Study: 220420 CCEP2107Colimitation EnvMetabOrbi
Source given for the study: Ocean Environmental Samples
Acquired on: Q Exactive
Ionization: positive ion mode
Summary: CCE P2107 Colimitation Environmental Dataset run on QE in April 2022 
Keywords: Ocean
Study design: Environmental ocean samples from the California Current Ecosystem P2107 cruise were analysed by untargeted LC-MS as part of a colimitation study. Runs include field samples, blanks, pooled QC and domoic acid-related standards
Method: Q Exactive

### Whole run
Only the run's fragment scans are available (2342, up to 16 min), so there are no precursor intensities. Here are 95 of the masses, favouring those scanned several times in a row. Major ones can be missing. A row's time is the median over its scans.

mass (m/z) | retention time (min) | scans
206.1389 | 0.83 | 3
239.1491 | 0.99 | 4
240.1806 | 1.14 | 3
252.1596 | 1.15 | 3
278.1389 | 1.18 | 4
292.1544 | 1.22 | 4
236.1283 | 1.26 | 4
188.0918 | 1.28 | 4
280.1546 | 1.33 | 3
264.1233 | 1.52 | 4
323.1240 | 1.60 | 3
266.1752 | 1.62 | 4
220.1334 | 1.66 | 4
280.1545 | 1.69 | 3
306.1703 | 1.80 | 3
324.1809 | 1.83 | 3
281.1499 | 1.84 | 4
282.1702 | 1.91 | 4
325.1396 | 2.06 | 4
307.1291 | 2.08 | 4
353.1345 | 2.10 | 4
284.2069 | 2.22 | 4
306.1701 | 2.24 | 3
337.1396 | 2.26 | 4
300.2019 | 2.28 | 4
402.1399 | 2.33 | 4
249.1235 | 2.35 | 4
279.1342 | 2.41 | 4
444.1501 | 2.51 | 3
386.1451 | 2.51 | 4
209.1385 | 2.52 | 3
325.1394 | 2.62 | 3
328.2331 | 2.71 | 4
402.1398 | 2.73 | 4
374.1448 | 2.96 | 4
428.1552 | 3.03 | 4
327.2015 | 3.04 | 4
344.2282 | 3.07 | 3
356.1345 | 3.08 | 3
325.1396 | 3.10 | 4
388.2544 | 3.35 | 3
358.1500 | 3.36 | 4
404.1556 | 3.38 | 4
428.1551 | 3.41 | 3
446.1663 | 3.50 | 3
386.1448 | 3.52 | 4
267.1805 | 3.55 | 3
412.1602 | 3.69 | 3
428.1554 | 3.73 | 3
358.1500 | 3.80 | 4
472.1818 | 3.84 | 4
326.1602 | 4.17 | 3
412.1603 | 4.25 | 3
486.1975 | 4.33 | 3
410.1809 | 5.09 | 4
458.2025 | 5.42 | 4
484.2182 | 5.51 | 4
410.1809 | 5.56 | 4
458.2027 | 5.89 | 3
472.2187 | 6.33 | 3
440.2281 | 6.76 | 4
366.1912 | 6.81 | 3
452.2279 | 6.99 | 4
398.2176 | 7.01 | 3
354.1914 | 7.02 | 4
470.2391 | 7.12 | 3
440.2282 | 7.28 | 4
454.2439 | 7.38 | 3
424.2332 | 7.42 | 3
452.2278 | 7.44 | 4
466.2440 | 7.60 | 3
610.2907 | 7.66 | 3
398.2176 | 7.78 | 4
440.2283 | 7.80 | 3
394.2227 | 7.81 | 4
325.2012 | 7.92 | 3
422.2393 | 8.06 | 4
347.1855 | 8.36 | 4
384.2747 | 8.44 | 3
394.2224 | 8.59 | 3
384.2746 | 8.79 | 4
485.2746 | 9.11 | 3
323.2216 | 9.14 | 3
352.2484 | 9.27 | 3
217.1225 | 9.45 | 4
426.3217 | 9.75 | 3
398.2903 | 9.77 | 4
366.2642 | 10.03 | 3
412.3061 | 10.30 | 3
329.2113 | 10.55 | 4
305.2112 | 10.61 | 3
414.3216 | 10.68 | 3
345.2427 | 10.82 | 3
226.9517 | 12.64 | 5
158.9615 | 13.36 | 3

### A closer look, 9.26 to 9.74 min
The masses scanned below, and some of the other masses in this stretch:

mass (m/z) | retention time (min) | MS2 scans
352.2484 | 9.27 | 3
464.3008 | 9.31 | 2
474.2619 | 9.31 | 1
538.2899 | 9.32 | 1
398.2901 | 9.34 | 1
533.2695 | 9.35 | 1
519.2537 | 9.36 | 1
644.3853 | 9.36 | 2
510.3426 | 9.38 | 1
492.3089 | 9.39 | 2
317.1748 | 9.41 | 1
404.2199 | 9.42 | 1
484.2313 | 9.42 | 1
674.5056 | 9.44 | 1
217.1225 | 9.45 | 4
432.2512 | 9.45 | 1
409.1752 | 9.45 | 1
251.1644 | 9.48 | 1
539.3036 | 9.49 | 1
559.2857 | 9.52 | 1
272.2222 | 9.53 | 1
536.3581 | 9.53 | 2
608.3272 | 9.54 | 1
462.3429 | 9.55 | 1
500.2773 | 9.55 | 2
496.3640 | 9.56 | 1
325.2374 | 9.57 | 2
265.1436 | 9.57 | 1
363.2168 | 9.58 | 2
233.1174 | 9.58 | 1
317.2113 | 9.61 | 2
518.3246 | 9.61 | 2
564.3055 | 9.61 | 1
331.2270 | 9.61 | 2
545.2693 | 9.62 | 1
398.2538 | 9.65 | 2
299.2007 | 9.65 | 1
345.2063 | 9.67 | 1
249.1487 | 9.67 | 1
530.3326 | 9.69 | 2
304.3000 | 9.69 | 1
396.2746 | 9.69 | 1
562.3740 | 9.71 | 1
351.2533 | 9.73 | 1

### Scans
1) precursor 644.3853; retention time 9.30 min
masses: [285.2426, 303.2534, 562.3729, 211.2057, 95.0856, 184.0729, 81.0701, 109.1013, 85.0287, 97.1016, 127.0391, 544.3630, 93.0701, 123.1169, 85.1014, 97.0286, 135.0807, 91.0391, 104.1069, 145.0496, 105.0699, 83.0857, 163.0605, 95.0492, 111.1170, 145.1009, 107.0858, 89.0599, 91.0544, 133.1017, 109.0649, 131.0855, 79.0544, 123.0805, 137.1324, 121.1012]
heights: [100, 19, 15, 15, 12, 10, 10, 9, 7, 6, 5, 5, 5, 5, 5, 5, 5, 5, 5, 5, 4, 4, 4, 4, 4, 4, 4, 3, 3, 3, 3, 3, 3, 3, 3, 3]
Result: Tentative composition C29H58NO14+.
Assigned peaks:
81.0701: C6H9+
83.0857: C6H11+
85.0287: C4H5O2+
85.1014: C6H13+
91.0391: C3H7O3+
93.0701: C7H9+
95.0856: C7H11+
97.0286: C5H5O2+
97.1016: C7H13+
105.0699: C8H9+
109.1013: C8H13+
123.1169: C9H15+
127.0391: C6H7O3+
135.0807: C9H11O+
145.0496: C6H9O4+
211.2057: C14H27O+
285.2426: C17H33O3+
303.2534: C17H35O4+

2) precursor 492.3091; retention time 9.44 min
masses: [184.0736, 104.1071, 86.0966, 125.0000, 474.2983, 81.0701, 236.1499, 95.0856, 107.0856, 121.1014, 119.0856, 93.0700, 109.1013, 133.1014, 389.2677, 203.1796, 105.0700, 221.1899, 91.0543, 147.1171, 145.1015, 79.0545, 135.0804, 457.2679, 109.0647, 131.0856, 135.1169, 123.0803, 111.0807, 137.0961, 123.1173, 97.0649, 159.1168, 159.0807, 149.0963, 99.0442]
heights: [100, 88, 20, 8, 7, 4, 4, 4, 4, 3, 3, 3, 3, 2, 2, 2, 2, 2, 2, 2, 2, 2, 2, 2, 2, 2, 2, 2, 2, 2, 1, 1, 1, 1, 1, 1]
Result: LPC 16:2, C24H46NO7P, [M+H]+; lysophosphatidylcholine by its class-specific fragments. Double-bond position and branching are not determined.
Assigned peaks:
81.0701: C6H9+
86.0966: C5H12N+
104.1071: C5H14NO+
125.0000: C2H6O4P+
184.0736: C5H15NO4P+
474.2983: C24H45NO6P+ (loss of H2O)

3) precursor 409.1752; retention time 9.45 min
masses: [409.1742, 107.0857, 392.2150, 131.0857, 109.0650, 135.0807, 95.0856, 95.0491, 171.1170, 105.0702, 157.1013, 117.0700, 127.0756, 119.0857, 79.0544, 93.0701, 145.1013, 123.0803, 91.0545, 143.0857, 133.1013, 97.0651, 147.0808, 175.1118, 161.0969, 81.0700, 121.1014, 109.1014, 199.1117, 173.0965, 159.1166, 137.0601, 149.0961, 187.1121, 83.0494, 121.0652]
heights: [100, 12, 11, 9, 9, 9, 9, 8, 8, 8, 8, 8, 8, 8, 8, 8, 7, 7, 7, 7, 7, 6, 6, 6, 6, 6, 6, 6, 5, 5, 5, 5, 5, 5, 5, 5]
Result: Tentative composition C21H26N2NaO5+. Another ion of the same compound would help confirm this.
Assigned peaks:
79.0544: C6H7+
81.0700: C6H9+
83.0494: C5H7O+
91.0545: C7H7+
93.0701: C7H9+
95.0491: C6H7O+
95.0856: C7H11+
97.0651: C6H9O+
105.0702: C8H9+
107.0857: C8H11+
109.0650: C7H9O+
109.1014: C8H13+
117.0700: C9H9+
119.0857: C9H11+
121.0652: C8H9O+
121.1014: C9H13+
123.0803: C8H11O+
127.0756: C7H11O2+
131.0857: C10H11+
133.1013: C10H13+
135.0807: C9H11O+
137.0601: C8H9O2+
143.0857: C11H11+
145.1013: C11H13+
147.0808: C10H11O+
149.0961: C10H13O+
157.1013: C12H13+
159.1166: C12H15+
161.0969: C11H13O+
171.1170: C13H15+
173.0965: C12H13O+
175.1118: C12H15O+
187.1121: C13H15O+
199.1117: C14H15O+
409.1742: precursor

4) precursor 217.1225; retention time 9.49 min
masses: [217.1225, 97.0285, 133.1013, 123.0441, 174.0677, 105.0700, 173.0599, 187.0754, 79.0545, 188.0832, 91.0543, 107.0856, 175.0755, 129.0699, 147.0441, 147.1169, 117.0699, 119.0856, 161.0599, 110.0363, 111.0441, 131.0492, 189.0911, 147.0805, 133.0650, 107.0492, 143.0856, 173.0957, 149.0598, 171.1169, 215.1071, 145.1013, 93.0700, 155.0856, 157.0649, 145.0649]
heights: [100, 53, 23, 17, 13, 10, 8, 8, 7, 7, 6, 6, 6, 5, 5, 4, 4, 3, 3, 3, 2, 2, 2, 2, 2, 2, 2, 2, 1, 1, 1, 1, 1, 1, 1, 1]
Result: Composition C14H17O2+; not identified further.
Assigned peaks:
79.0545: C6H7+
91.0543: C7H7+
97.0285: C5H5O2+
105.0700: C8H9+
107.0856: C8H11+
111.0441: C6H7O2+
117.0699: C9H9+
119.0856: C9H11+ (loss of C5H6O2)
123.0441: C7H7O2+ (loss of C7H10)
129.0699: C10H9+ (loss of C4H8O2)
131.0492: C9H7O+ (loss of C5H10O)
133.1013: C10H13+ (loss of C4H4O2)
147.0441: C9H7O2+ (loss of C5H10)
147.1169: C11H15+ (loss of C3H2O2)
161.0599: C10H9O2+ (loss of C4H8)
173.0599: C11H9O2+ (loss of C3H8)
174.0677: C11H10O2+•
175.0755: C11H11O2+ (loss of C3H6)
187.0754: C12H11O2+ (loss of C2H6)
188.0832: C12H12O2+•
189.0911: C12H13O2+ (loss of C2H4)
217.1225: precursor

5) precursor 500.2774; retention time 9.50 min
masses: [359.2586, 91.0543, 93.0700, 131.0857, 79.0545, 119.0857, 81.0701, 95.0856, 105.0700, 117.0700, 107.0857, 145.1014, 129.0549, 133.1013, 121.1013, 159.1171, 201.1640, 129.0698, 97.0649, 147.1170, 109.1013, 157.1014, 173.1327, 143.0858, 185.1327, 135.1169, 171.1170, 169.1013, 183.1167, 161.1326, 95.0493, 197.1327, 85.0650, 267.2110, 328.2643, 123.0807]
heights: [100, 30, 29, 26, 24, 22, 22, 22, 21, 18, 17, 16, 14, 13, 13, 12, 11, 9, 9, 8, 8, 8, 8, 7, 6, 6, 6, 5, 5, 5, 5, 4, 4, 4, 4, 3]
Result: Level 3: LPE 20:5 | C25H42NO7P | [M+H]+. Double-bond position and branching are not determined.
Assigned peaks:
79.0545: C6H7+
81.0701: C6H9+
85.0650: C5H9O+
91.0543: C7H7+
93.0700: C7H9+
95.0493: C6H7O+
95.0856: C7H11+
97.0649: C6H9O+
105.0700: C8H9+
107.0857: C8H11+
109.1013: C8H13+
117.0700: C9H9+
119.0857: C9H11+
121.1013: C9H13+
129.0549: C6H9O3+
129.0698: C10H9+
131.0857: C10H11+
133.1013: C10H13+
135.1169: C10H15+
143.0858: C11H11+
145.1014: C11H13+
147.1170: C11H15+
157.1014: C12H13+
159.1171: C12H15+
161.1326: C12H17+
169.1013: C13H13+
171.1170: C13H15+
173.1327: C13H17+
183.1167: C14H15+
185.1327: C14H17+
197.1327: C15H17+
201.1640: C15H21+
267.2110: C20H27+
328.2643: C22H34NO+
359.2586: C23H35O3+

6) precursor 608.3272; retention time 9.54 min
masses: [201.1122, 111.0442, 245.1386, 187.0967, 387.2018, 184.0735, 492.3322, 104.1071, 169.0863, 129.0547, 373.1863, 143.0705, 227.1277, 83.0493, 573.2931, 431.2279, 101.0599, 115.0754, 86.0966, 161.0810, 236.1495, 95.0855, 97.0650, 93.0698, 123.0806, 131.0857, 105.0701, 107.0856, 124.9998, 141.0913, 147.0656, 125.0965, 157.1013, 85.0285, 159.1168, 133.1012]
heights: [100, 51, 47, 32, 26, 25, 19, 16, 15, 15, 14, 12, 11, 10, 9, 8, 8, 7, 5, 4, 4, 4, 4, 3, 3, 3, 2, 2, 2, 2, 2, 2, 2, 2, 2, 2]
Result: Likely formula C28H46O13 ([M+NH4]+, ion C28H50NO13+).
Assigned peaks:
83.0493: C5H7O+
101.0599: C5H9O2+
111.0442: C6H7O2+
115.0754: C6H11O2+
129.0547: C6H9O3+
143.0705: C7H11O3+
161.0810: C7H13O4+
169.0863: C9H13O3+
187.0967: C9H15O4+
201.1122: C10H17O4+
227.1277: C12H19O4+
245.1386: C12H21O5+
373.1863: C18H29O8+
387.2018: C19H31O8+
431.2279: C21H35O9+

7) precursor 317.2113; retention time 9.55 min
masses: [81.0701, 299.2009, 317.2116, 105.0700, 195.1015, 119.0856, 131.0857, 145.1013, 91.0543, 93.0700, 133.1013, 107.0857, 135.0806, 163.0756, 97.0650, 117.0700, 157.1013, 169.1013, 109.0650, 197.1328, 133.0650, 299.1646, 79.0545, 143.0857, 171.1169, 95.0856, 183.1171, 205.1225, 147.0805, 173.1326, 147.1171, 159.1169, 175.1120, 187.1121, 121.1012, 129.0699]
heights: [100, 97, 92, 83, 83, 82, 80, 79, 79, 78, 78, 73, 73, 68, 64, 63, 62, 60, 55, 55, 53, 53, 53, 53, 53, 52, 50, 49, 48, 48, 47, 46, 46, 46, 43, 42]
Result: Composition C20H29O3+; not identified further.
Structure candidates for C20H28O3 [M+H]+, most likely first:
8% CC(C)c1ccc2c(c1)C(O)CC1C(C)(C(=O)O)CCCC21C
6% hydroxyretinoate, CC(C=CC1=C(C)C(O)CCC1(C)C)=CC=CC(C)=CC(=O)O
5% CCC=CC=COC=CC=CCC=CCC=CCCCC(=O)O
4% CC=CC1CC2OC2C1C=CCC=CCC=CCCCC(=O)O
77% not listed
Assigned peaks:
79.0545: C6H7+
81.0701: C6H9+
91.0543: C7H7+
93.0700: C7H9+
95.0856: C7H11+
97.0650: C6H9O+
105.0700: C8H9+
107.0857: C8H11+
109.0650: C7H9O+
117.0700: C9H9+
119.0856: C9H11+
121.1012: C9H13+
129.0699: C10H9+
131.0857: C10H11+
133.0650: C9H9O+
133.1013: C10H13+
135.0806: C9H11O+
143.0857: C11H11+
145.1013: C11H13+
147.0805: C10H11O+
147.1171: C11H15+
157.1013: C12H13+
159.1169: C12H15+
163.0756: C10H11O2+
169.1013: C13H13+
171.1169: C13H15+
173.1326: C13H17+
175.1120: C12H15O+
183.1171: C14H15+
187.1121: C13H15O+
195.1015: C11H15O3+
197.1328: C15H17+
205.1225: C13H17O2+
299.2009: C20H27O2+ (loss of H2O)
317.2116: precursor

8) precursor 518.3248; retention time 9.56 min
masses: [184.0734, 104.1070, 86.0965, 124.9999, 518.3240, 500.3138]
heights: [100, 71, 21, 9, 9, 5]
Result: Level 3: LPC 18:3 | C26H48NO7P | [M+H]+.
Assigned peaks:
86.0965: C5H12N+
104.1070: C5H14NO+
124.9999: C2H6O4P+
184.0734: C5H15NO4P+
500.3138: C26H47NO6P+ (loss of H2O)
518.3240: precursor

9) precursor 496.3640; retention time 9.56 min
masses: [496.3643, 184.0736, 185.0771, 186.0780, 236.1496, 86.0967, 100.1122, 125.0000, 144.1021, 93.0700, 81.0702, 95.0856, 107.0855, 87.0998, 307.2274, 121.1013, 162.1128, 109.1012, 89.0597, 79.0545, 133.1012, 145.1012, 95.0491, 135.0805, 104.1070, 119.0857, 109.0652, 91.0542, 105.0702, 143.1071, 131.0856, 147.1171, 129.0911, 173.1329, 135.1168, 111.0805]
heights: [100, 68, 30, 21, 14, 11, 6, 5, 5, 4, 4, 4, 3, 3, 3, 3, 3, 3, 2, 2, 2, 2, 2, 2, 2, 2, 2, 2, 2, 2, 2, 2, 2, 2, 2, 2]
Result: Fragments are those of a lyso-DGTS or lyso-DGTA betaine lipid. Mass fits LDGTS 18:3, C28H49NO6, as [M+H]+.
Assigned peaks:
81.0702: C6H9+
93.0700: C7H9+
95.0856: C7H11+
100.1122: C6H14N+
107.0855: C8H11+
121.1013: C9H13+
144.1021: C7H14NO2+
162.1128: C7H16NO3+
236.1496: C10H22NO5+
307.2274: C19H31O3+
496.3643: precursor

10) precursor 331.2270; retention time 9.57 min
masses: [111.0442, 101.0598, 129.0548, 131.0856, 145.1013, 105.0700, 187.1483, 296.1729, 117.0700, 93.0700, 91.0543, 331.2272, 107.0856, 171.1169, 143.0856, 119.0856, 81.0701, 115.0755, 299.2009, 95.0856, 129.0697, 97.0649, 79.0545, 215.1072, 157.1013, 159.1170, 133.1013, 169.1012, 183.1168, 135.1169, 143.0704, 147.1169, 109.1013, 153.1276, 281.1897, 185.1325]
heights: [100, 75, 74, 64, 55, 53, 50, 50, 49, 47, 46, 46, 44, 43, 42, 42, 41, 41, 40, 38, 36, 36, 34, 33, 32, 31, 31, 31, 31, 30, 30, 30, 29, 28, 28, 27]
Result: Composition C21H31O3+; not identified further.
Assigned peaks:
79.0545: C6H7+
81.0701: C6H9+
91.0543: C7H7+
93.0700: C7H9+
95.0856: C7H11+
97.0649: C6H9O+
101.0598: C5H9O2+
105.0700: C8H9+
107.0856: C8H11+
109.1013: C8H13+
111.0442: C6H7O2+
115.0755: C6H11O2+
117.0700: C9H9+
119.0856: C9H11+
129.0548: C6H9O3+
129.0697: C10H9+
131.0856: C10H11+
133.1013: C10H13+
135.1169: C10H15+
143.0704: C7H11O3+
143.0856: C11H11+
145.1013: C11H13+
147.1169: C11H15+
153.1276: C10H17O+
157.1013: C12H13+
159.1170: C12H15+
169.1012: C13H13+
171.1169: C13H15+
183.1168: C14H15+
185.1325: C14H17+
187.1483: C14H19+
215.1072: C14H15O2+
281.1897: C20H25O+
299.2009: C20H27O2+ (loss of CH4O)
331.2272: precursor

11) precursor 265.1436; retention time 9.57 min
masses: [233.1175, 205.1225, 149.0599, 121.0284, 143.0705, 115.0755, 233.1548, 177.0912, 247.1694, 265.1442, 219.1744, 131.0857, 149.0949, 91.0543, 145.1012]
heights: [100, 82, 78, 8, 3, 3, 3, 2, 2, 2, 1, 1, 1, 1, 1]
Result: Composition C15H21O4+; not identified further.
Assigned peaks:
121.0284: C7H5O2+
149.0599: C9H9O2+
205.1225: C13H17O2+ (loss of C2H4O2)
233.1175: C14H17O3+ (loss of CH4O)
265.1442: precursor

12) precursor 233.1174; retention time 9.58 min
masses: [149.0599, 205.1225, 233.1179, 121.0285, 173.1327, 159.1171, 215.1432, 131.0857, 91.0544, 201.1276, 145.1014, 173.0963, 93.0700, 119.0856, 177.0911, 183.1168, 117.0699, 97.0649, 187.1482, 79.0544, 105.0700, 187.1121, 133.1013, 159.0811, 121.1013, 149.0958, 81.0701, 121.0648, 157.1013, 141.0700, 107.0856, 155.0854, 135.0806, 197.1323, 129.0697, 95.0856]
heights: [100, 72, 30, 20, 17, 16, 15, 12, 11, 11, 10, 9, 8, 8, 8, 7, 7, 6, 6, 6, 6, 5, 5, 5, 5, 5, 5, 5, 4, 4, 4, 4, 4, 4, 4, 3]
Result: Composition C14H17O3+; not identified further.
Assigned peaks:
79.0544: C6H7+
81.0701: C6H9+
91.0544: C7H7+
93.0700: C7H9+
97.0649: C6H9O+
105.0700: C8H9+
117.0699: C9H9+
119.0856: C9H11+
121.0285: C7H5O2+
121.0648: C8H9O+
121.1013: C9H13+
131.0857: C10H11+
133.1013: C10H13+
145.1014: C11H13+ (loss of C3H4O3)
149.0599: C9H9O2+ (loss of C5H8O)
149.0958: C10H13O+ (loss of C4H4O2)
157.1013: C12H13+ (loss of C2H4O3)
159.0811: C11H11O+ (loss of C3H6O2)
159.1171: C12H15+ (loss of C2H2O3)
173.0963: C12H13O+ (loss of C2H4O2)
177.0911: C11H13O2+ (loss of C3H4O)
187.1121: C13H15O+ (loss of CH2O2)
205.1225: C13H17O2+ (loss of CO)
233.1179: precursor

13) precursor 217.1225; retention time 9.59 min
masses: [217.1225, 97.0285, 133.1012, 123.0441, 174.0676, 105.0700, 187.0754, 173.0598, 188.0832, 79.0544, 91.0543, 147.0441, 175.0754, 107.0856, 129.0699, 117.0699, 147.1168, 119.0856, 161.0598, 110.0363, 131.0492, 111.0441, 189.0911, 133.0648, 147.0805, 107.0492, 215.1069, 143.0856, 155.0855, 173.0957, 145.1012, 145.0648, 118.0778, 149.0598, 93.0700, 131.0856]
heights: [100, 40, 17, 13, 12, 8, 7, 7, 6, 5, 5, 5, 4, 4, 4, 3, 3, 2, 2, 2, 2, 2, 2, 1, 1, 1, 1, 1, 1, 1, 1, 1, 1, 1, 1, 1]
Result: Composition C14H17O2+; not identified further.
Assigned peaks:
79.0544: C6H7+
91.0543: C7H7+
97.0285: C5H5O2+
105.0700: C8H9+
107.0856: C8H11+
111.0441: C6H7O2+
117.0699: C9H9+
119.0856: C9H11+ (loss of C5H6O2)
123.0441: C7H7O2+ (loss of C7H10)
129.0699: C10H9+ (loss of C4H8O2)
131.0492: C9H7O+ (loss of C5H10O)
133.1012: C10H13+ (loss of C4H4O2)
147.0441: C9H7O2+ (loss of C5H10)
147.1168: C11H15+ (loss of C3H2O2)
161.0598: C10H9O2+ (loss of C4H8)
173.0598: C11H9O2+ (loss of C3H8)
174.0676: C11H10O2+•
175.0754: C11H11O2+ (loss of C3H6)
187.0754: C12H11O2+ (loss of C2H6)
188.0832: C12H12O2+•
189.0911: C12H13O2+ (loss of C2H4)
217.1225: precursor

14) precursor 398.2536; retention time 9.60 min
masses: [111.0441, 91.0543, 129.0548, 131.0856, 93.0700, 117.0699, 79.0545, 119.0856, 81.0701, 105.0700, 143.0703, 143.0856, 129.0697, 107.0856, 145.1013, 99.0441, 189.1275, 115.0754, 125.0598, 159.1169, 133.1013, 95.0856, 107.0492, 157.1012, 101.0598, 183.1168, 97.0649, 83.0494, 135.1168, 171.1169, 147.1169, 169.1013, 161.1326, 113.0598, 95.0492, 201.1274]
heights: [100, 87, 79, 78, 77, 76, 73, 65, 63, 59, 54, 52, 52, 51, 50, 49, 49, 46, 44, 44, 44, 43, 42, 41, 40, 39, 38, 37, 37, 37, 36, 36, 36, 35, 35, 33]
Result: Likely formula C21H32O6 ([M+NH4]+, ion C21H36NO6+).
Assigned peaks:
79.0545: C6H7+
81.0701: C6H9+
83.0494: C5H7O+
91.0543: C7H7+
93.0700: C7H9+
95.0492: C6H7O+
95.0856: C7H11+
97.0649: C6H9O+
99.0441: C5H7O2+
101.0598: C5H9O2+
105.0700: C8H9+
107.0492: C7H7O+
107.0856: C8H11+
111.0441: C6H7O2+
113.0598: C6H9O2+
115.0754: C6H11O2+
117.0699: C9H9+
119.0856: C9H11+
125.0598: C7H9O2+
129.0548: C6H9O3+
129.0697: C10H9+
131.0856: C10H11+
133.1013: C10H13+
135.1168: C10H15+
143.0703: C7H11O3+
143.0856: C11H11+
145.1013: C11H13+
147.1169: C11H15+
157.1012: C12H13+
159.1169: C12H15+
161.1326: C12H17+
169.1013: C13H13+
171.1169: C13H15+
183.1168: C14H15+
189.1275: C13H17O+
201.1274: C14H17O+

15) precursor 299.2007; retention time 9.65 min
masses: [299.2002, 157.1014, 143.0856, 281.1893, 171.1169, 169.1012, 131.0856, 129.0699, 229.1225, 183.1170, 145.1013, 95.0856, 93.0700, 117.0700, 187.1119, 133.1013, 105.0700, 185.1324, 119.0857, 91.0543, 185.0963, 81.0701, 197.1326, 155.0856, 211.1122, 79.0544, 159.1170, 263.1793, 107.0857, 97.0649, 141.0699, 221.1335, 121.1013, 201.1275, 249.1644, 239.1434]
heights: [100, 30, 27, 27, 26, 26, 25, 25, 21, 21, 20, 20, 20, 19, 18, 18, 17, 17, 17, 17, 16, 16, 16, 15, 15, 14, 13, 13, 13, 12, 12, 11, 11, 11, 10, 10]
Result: Composition C20H27O2+; not identified further.
Assigned peaks:
79.0544: C6H7+
81.0701: C6H9+
91.0543: C7H7+
93.0700: C7H9+
95.0856: C7H11+
97.0649: C6H9O+
105.0700: C8H9+
107.0857: C8H11+
117.0700: C9H9+
119.0857: C9H11+
121.1013: C9H13+
129.0699: C10H9+
131.0856: C10H11+
133.1013: C10H13+
141.0699: C11H9+
143.0856: C11H11+
145.1013: C11H13+
155.0856: C12H11+
157.1014: C12H13+
159.1170: C12H15+
169.1012: C13H13+
171.1169: C13H15+
183.1170: C14H15+
185.0963: C13H13O+
185.1324: C14H17+
187.1119: C13H15O+
197.1326: C15H17+
201.1275: C14H17O+ (loss of C6H10O)
211.1122: C15H15O+ (loss of C5H12O)
221.1335: C17H17+
229.1225: C15H17O2+ (loss of C5H10)
239.1434: C17H19O+ (loss of C3H8O)
249.1644: C19H21+
263.1793: C20H23+ (loss of 2 H2O)
281.1893: C20H25O+ (loss of H2O)
299.2002: precursor

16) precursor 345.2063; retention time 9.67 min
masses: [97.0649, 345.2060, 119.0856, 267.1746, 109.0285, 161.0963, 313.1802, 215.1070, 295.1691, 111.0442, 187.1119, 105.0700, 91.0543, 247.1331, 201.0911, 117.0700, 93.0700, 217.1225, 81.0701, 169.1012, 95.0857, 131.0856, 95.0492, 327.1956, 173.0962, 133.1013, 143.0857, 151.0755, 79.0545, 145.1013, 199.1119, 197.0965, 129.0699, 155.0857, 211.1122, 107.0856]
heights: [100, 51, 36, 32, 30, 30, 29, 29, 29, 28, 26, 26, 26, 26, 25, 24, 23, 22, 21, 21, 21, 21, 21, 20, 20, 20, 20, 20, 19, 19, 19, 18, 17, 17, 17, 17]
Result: Composition C21H29O4+; not identified further.
Assigned peaks:
79.0545: C6H7+
81.0701: C6H9+
91.0543: C7H7+
93.0700: C7H9+
95.0492: C6H7O+
95.0857: C7H11+
97.0649: C6H9O+
105.0700: C8H9+
107.0856: C8H11+
109.0285: C6H5O2+
111.0442: C6H7O2+
117.0700: C9H9+
119.0856: C9H11+
129.0699: C10H9+
131.0856: C10H11+
133.1013: C10H13+
143.0857: C11H11+
145.1013: C11H13+
151.0755: C9H11O2+
155.0857: C12H11+
161.0963: C11H13O+
169.1012: C13H13+
173.0962: C12H13O+
187.1119: C13H15O+
197.0965: C14H13O+
199.1119: C14H15O+
201.0911: C13H13O2+
211.1122: C15H15O+
215.1070: C14H15O2+
217.1225: C14H17O2+
247.1331: C15H19O3+ (loss of C6H10O)
267.1746: C19H23O+ (loss of C2H6O3)
295.1691: C20H23O2+
313.1802: C20H25O3+ (loss of CH4O)
327.1956: C21H27O3+ (loss of H2O)
345.2060: precursor

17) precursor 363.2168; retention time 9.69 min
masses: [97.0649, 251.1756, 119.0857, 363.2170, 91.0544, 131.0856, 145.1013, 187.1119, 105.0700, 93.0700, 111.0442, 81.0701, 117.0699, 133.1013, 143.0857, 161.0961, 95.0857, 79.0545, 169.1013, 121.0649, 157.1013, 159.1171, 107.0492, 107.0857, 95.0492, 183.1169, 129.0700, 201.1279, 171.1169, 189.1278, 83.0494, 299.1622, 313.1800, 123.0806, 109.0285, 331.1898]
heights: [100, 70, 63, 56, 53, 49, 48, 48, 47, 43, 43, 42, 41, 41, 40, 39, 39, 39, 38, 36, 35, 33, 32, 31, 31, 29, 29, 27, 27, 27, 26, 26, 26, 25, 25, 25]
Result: Composition C21H31O5+; not identified further.
Assigned peaks:
79.0545: C6H7+
81.0701: C6H9+
83.0494: C5H7O+
91.0544: C7H7+
93.0700: C7H9+
95.0492: C6H7O+
95.0857: C7H11+
97.0649: C6H9O+
105.0700: C8H9+
107.0492: C7H7O+
107.0857: C8H11+
109.0285: C6H5O2+
111.0442: C6H7O2+
117.0699: C9H9+
119.0857: C9H11+
121.0649: C8H9O+
123.0806: C8H11O+
129.0700: C10H9+
131.0856: C10H11+
133.1013: C10H13+
143.0857: C11H11+
145.1013: C11H13+
157.1013: C12H13+
159.1171: C12H15+
161.0961: C11H13O+
169.1013: C13H13+
171.1169: C13H15+
183.1169: C14H15+
187.1119: C13H15O+
189.1278: C13H17O+
201.1279: C14H17O+
313.1800: C20H25O3+
331.1898: C20H27O4+ (loss of CH4O)
363.2170: precursor

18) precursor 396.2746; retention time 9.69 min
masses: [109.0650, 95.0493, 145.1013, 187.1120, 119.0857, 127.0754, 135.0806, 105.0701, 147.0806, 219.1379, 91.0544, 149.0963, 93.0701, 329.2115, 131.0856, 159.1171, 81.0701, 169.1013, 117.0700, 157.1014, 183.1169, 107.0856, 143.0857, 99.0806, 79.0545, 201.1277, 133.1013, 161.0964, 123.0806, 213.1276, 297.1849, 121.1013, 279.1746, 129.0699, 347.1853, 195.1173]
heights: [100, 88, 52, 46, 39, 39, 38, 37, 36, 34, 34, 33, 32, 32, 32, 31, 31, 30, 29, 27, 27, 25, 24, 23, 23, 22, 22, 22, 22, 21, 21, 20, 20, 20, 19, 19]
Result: Composition C22H38NO5+; not identified further.
Assigned peaks:
79.0545: C6H7+
81.0701: C6H9+
91.0544: C7H7+
93.0701: C7H9+
95.0493: C6H7O+
99.0806: C6H11O+
105.0701: C8H9+
107.0856: C8H11+
109.0650: C7H9O+
117.0700: C9H9+
119.0857: C9H11+
121.1013: C9H13+
123.0806: C8H11O+
127.0754: C7H11O2+
129.0699: C10H9+
131.0856: C10H11+
133.1013: C10H13+
135.0806: C9H11O+
143.0857: C11H11+
145.1013: C11H13+
147.0806: C10H11O+
149.0963: C10H13O+
157.1014: C12H13+
159.1171: C12H15+
161.0964: C11H13O+
169.1013: C13H13+
183.1169: C14H15+
187.1120: C13H15O+
195.1173: C15H15+
201.1277: C14H17O+
213.1276: C15H17O+
219.1379: C14H19O2+
279.1746: C20H23O+
297.1849: C20H25O2+
329.2115: C21H29O3+

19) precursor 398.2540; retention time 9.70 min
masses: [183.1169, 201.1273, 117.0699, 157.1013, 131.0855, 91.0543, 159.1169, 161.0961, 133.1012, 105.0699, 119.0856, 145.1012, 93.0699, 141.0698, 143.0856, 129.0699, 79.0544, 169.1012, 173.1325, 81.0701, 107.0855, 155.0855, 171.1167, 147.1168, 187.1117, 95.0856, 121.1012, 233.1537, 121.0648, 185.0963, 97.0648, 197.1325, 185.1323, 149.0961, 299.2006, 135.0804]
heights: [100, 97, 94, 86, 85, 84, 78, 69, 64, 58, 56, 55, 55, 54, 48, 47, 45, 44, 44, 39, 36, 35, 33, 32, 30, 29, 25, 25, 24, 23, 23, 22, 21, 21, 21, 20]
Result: Composition C21H36NO6+; not identified further.
Assigned peaks:
79.0544: C6H7+
81.0701: C6H9+
91.0543: C7H7+
93.0699: C7H9+
95.0856: C7H11+
97.0648: C6H9O+
105.0699: C8H9+
107.0855: C8H11+
117.0699: C9H9+
119.0856: C9H11+
121.0648: C8H9O+
121.1012: C9H13+
129.0699: C10H9+
131.0855: C10H11+
133.1012: C10H13+
135.0804: C9H11O+
141.0698: C11H9+
143.0856: C11H11+
145.1012: C11H13+
147.1168: C11H15+
149.0961: C10H13O+
155.0855: C12H11+
157.1013: C12H13+
159.1169: C12H15+
161.0961: C11H13O+
169.1012: C13H13+
171.1167: C13H15+
173.1325: C13H17+
183.1169: C14H15+
185.0963: C13H13O+
185.1323: C14H17+
187.1117: C13H15O+
197.1325: C15H17+
201.1273: C14H17O+
233.1537: C15H21O2+
299.2006: C20H27O2+

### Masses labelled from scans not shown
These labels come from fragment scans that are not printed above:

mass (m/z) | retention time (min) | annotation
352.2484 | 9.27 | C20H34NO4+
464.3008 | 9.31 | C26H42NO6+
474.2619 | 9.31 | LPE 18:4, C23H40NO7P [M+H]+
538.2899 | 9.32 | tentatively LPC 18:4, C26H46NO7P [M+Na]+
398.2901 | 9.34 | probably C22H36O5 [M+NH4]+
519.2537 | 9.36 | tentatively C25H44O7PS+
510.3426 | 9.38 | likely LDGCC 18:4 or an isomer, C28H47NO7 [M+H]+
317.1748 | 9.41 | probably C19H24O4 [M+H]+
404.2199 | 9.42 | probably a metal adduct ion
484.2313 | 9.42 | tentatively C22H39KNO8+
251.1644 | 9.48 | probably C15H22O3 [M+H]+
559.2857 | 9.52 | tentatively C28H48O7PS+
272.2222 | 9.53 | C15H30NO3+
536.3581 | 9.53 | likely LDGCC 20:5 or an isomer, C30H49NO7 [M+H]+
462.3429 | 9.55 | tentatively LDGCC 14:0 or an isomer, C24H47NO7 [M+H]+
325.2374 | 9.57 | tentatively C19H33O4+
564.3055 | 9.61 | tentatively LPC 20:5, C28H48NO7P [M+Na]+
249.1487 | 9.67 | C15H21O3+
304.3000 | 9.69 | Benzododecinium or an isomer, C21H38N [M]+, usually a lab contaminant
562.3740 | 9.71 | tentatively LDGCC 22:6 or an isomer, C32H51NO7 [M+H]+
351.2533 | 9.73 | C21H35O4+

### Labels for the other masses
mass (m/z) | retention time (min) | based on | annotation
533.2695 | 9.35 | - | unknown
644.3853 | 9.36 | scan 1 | tentatively C29H58NO14+
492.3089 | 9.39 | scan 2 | LPC 16:2, C24H46NO7P [M+H]+
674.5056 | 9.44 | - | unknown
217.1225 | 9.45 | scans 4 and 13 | C14H17O2+
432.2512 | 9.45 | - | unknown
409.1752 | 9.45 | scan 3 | tentatively C21H26N2NaO5+
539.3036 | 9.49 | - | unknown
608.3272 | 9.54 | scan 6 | probably C28H46O13 [M+NH4]+
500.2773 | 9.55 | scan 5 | LPE 20:5, C25H42NO7P [M+H]+
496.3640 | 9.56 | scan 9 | LDGTS 18:3, C28H49NO6 [M+H]+
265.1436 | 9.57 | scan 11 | C15H21O4+
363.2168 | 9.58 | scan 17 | C21H31O5+
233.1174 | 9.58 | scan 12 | C14H17O3+
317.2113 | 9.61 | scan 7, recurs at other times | C20H29O3+ (perhaps background, or a peak's tail)
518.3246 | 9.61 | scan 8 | LPC 18:3, C26H48NO7P [M+H]+
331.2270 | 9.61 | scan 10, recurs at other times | C21H31O3+ (perhaps background, or a peak's tail)
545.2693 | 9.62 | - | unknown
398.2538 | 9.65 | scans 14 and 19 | probably C21H32O6 [M+NH4]+
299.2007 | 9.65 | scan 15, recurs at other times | C20H27O2+ (perhaps background, or a peak's tail)
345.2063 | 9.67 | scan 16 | C21H29O4+
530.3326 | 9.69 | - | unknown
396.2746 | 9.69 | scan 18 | C22H38NO5+